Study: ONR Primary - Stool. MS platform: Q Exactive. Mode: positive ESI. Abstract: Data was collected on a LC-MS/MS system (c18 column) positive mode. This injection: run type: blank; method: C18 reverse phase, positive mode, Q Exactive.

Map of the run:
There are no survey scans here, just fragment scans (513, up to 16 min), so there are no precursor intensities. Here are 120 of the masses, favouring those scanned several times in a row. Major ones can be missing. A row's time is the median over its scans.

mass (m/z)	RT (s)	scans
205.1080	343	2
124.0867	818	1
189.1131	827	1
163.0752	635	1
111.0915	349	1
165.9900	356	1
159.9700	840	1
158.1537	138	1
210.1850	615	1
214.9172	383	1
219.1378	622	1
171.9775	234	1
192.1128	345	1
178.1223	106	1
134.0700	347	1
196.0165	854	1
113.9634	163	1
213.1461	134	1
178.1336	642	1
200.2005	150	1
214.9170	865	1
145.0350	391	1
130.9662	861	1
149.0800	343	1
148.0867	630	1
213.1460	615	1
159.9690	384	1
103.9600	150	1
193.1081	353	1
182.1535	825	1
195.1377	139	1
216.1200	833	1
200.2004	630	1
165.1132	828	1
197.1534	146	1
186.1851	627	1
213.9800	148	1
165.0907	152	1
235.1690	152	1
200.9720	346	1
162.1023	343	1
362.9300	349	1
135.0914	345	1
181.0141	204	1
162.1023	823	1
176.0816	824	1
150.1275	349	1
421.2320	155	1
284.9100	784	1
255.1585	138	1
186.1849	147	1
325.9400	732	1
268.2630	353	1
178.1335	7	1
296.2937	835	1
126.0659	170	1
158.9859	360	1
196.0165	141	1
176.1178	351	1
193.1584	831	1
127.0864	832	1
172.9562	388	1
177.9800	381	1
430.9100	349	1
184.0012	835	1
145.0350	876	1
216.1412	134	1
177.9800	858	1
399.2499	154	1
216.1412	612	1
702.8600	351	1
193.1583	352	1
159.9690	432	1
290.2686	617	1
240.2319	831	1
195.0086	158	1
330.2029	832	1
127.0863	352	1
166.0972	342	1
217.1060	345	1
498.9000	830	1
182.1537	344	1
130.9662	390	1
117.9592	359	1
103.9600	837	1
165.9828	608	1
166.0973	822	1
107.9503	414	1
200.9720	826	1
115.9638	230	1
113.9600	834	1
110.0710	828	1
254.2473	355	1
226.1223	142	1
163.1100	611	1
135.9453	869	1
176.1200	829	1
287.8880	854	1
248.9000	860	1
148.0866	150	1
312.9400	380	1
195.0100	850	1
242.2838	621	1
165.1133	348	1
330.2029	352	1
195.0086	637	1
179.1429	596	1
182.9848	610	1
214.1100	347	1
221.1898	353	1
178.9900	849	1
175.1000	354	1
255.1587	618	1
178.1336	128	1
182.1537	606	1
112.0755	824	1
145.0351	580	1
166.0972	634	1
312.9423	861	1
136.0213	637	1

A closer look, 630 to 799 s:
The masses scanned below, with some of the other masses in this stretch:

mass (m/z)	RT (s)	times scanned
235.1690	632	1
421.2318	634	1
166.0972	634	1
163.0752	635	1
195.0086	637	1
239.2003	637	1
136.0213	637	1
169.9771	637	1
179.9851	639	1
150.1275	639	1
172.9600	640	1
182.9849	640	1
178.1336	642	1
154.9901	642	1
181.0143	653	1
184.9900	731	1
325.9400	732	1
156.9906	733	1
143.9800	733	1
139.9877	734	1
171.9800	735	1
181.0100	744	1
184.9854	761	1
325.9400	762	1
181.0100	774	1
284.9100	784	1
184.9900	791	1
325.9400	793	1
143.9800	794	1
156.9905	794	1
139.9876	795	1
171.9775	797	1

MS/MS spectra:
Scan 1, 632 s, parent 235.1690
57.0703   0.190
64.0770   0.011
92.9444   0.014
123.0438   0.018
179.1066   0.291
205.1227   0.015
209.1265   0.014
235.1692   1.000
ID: Tentatively 3,5-Ditert-butyl-4-hydroxybenzaldehyde, CC(C)(C)c1cc(C=O)cc(C(C)(C)C)c1O (C15H22O2, [M+H]+). Estimated probability 0.63.
Candidates for C15H22O2 [M+H]+, with the chance of each: 3,5-Ditert-butyl-4-hydroxybenzaldehyde, CC(C)(C)c1cc(C=O)cc(C(C)(C)C)c1O: 0.63 | 3,5-Di-tert-butylsalicylaldehyde, CC(C)(C)c1cc(C=O)c(O)c(C(C)(C)C)c1: 0.06 | not listed: 0.31
Peak assignments: 235.1692 C15H23O2+ (precursor) | 205.1227 C13H17O2+ (C2H6 lost) | 179.1066 C11H15O2+ (C4H8 lost) | 123.0438 C7H7O2+ (C8H16 lost) | 57.0703 C4H9+ (C11H14O2 lost)

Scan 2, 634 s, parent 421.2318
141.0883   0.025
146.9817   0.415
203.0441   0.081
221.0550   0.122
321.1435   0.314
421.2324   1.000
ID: C18H39NaO7P+; most likely C18H39O7P as [M+Na]+. No structure assigned. Estimated probability 1.00.
Peak assignments: 421.2324 C18H39NaO7P+ (precursor) | 321.1435 C12H27NaO6P+ (C6H12O lost) | 221.0550 C6H15NaO5P+ | 203.0441 C6H13NaO4P+ | 146.9817 C2H5NaO4P+ | 141.0883 C6H14NaO2+

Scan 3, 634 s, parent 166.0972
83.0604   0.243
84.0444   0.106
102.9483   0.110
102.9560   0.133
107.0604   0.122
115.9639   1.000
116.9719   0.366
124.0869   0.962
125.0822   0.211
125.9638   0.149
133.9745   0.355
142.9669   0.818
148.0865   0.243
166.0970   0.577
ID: C8H12N3O+; most likely C8H11N3O as [M+H]+. No structure assigned. Much of the strong signal is not assigned to this ion.

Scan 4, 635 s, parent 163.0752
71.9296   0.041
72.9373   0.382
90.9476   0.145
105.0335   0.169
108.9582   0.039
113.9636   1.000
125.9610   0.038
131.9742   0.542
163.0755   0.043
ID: The ion is C10H11O2+. Much of the strong signal is not assigned to this ion.

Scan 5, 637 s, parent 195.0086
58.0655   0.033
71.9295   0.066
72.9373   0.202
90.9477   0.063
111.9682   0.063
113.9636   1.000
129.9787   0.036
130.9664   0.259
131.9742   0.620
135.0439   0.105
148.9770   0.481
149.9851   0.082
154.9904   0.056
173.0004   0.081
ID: Reads as inorganic or metal-containing ion. Estimated probability 0.80.

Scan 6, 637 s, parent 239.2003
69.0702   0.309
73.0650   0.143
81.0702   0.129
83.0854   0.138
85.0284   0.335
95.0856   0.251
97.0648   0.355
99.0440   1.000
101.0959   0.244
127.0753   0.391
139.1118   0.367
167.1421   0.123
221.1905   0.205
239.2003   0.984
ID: The ion is C15H27O2+. Estimated probability 1.00.
Peak assignments: 239.2003 C15H27O2+ (precursor) | 221.1905 C15H25O+ (H2O lost) | 167.1421 C11H19O+ (C4H8O lost) | 139.1118 C9H15O+ (C6H12O lost) | 127.0753 C7H11O2+ (C8H16 lost) | 101.0959 C6H13O+ (C9H14O lost) | 99.0440 C5H7O2+ (C10H20 lost) | 97.0648 C6H9O+ (C9H18O lost) | 95.0856 C7H11+ (C8H16O2 lost) | 85.0284 C4H5O2+ (C11H22 lost) | 83.0854 C6H11+ (C9H16O2 lost) | 81.0702 C6H9+ (C9H18O2 lost) | 73.0650 C4H9O+ (C11H18O lost) | 69.0702 C5H9+ (C10H18O2 lost)

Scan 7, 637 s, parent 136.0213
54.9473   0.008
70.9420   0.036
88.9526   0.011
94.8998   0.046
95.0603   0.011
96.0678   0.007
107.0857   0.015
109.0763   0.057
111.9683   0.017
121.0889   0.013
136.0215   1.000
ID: Not annotated.

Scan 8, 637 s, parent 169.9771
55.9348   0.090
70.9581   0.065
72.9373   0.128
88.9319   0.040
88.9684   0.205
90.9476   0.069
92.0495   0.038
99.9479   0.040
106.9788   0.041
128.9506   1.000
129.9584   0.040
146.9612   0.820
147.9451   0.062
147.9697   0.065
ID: Reads as inorganic or metal-containing ion. Estimated probability 0.80.

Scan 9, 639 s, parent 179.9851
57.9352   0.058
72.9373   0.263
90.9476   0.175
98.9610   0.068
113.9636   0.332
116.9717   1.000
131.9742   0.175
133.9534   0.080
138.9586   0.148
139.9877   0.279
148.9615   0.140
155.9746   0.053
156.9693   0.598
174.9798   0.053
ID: Likely iron adduct ion: FeC5H6N3O+. Estimated probability 0.97.

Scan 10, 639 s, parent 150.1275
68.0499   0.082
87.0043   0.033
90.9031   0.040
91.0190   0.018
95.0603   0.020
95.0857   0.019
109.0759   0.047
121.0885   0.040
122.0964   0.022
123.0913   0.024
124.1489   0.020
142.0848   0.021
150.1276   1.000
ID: The ion is C10H16N+.

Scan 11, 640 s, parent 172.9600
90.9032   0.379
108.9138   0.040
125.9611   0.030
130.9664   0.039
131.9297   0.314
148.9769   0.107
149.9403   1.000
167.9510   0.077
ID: Reads as inorganic or metal-containing ion. Estimated probability 0.80.

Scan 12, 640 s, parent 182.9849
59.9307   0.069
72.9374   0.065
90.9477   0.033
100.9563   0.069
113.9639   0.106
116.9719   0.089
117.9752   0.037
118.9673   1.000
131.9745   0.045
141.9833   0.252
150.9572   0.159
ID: Reads as inorganic or metal-containing ion. Estimated probability 0.80.

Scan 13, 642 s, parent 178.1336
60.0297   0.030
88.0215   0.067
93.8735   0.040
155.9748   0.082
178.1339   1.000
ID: Tentative composition C10H16N3+.

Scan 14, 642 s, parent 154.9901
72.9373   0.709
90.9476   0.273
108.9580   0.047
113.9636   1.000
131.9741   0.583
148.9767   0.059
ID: Reads as inorganic or metal-containing ion. Estimated probability 0.80.

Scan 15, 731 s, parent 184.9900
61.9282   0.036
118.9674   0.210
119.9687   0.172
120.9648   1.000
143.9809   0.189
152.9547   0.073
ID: Reads as inorganic or metal-containing ion. Estimated probability 0.80.

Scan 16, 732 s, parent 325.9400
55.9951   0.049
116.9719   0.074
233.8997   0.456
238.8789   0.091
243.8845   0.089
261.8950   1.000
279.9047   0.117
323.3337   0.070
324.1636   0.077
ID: Reads as inorganic or metal-containing ion. Estimated probability 0.80.

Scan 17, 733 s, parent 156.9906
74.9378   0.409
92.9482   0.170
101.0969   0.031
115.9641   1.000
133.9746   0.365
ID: Reads as inorganic or metal-containing ion. Estimated probability 0.80.

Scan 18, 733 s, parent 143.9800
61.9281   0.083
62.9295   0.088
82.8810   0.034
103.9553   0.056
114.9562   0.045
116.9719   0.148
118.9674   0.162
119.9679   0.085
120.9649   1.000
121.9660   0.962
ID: Reads as inorganic or metal-containing ion. Estimated probability 0.80.

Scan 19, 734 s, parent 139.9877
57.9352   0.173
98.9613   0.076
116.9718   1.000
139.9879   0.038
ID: Reads as inorganic or metal-containing ion. Estimated probability 0.80.

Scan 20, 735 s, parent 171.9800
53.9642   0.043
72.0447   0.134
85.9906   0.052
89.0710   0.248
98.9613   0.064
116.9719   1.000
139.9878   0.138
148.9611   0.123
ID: Not annotated.

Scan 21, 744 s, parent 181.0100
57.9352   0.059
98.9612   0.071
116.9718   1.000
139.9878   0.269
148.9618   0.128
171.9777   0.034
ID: Reads as inorganic or metal-containing ion. Estimated probability 0.80.

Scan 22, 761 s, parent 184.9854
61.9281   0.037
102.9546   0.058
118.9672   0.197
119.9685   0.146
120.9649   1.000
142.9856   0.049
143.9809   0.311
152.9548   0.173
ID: Reads as inorganic or metal-containing ion. Estimated probability 0.80.

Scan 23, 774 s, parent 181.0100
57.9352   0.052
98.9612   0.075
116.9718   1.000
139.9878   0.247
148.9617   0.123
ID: Reads as inorganic or metal-containing ion. Estimated probability 0.80.

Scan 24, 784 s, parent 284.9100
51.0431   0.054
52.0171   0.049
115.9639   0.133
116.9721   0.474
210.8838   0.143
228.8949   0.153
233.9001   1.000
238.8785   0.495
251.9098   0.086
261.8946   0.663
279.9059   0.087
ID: Reads as inorganic or metal-containing ion. Estimated probability 0.80.

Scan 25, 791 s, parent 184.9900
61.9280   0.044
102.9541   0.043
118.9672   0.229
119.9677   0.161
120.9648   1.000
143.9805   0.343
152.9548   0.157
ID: Reads as inorganic or metal-containing ion. Estimated probability 0.80.

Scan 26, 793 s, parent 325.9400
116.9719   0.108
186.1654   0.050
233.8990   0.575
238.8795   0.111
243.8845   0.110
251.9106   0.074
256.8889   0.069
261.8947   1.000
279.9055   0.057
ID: Reads as inorganic or metal-containing ion. Estimated probability 0.80.

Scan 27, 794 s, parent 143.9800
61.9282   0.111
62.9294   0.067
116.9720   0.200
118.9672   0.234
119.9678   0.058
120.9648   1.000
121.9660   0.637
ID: Reads as inorganic or metal-containing ion. Estimated probability 0.80.

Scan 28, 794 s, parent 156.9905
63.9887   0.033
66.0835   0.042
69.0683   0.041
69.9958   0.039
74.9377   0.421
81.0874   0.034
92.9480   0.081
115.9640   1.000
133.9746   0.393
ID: Reads as inorganic or metal-containing ion. Estimated probability 0.80.

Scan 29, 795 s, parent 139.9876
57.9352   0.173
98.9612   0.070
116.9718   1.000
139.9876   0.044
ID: Reads as inorganic or metal-containing ion. Estimated probability 0.80.

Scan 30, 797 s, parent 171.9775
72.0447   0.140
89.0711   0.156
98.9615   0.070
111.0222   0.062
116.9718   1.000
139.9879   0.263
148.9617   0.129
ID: Not annotated.

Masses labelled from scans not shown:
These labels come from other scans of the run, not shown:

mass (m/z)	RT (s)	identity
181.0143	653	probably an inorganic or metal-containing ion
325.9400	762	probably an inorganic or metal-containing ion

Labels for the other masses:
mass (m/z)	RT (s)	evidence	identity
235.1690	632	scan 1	tentatively 3,5-Ditert-butyl-4-hydroxybenzaldehyde, C15H22O2 [M+H]+, usually a lab contaminant
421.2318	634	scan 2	probably C18H39O7P [M+Na]+
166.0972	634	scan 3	probably C8H11N3O [M+H]+ (the spectrum may be mixed)
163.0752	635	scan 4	probably C10H11O2+ (the spectrum may be mixed)
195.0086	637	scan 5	probably an inorganic or metal-containing ion
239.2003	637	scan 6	C15H27O2+
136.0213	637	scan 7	unassigned
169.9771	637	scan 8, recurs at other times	probably an inorganic or metal-containing ion (perhaps background, or a peak's tail)
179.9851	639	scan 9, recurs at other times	probably an iron adduct ion (perhaps background, or a peak's tail)
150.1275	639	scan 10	probably C10H16N+
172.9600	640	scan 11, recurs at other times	probably an inorganic or metal-containing ion (perhaps background, or a peak's tail)
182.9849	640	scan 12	probably an inorganic or metal-containing ion
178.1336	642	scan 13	tentatively C10H16N3+
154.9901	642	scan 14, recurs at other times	probably an inorganic or metal-containing ion (perhaps background, or a peak's tail)
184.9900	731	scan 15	probably an inorganic or metal-containing ion
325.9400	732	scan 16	probably an inorganic or metal-containing ion
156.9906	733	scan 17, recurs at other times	probably an inorganic or metal-containing ion (perhaps background, or a peak's tail)
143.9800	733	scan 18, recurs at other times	probably an inorganic or metal-containing ion (perhaps background, or a peak's tail)
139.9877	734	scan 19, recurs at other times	probably an inorganic or metal-containing ion (perhaps background, or a peak's tail)
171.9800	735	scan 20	unassigned
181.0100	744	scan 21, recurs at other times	probably an inorganic or metal-containing ion (perhaps background, or a peak's tail)
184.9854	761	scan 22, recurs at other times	probably an inorganic or metal-containing ion (perhaps background, or a peak's tail)
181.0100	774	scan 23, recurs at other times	probably an inorganic or metal-containing ion (perhaps background, or a peak's tail)
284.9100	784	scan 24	probably an inorganic or metal-containing ion
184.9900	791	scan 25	probably an inorganic or metal-containing ion
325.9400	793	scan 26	probably an inorganic or metal-containing ion
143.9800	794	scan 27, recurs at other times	probably an inorganic or metal-containing ion (perhaps background, or a peak's tail)
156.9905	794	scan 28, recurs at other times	probably an inorganic or metal-containing ion (perhaps background, or a peak's tail)
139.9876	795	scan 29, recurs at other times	probably an inorganic or metal-containing ion (perhaps background, or a peak's tail)
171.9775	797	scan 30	unassigned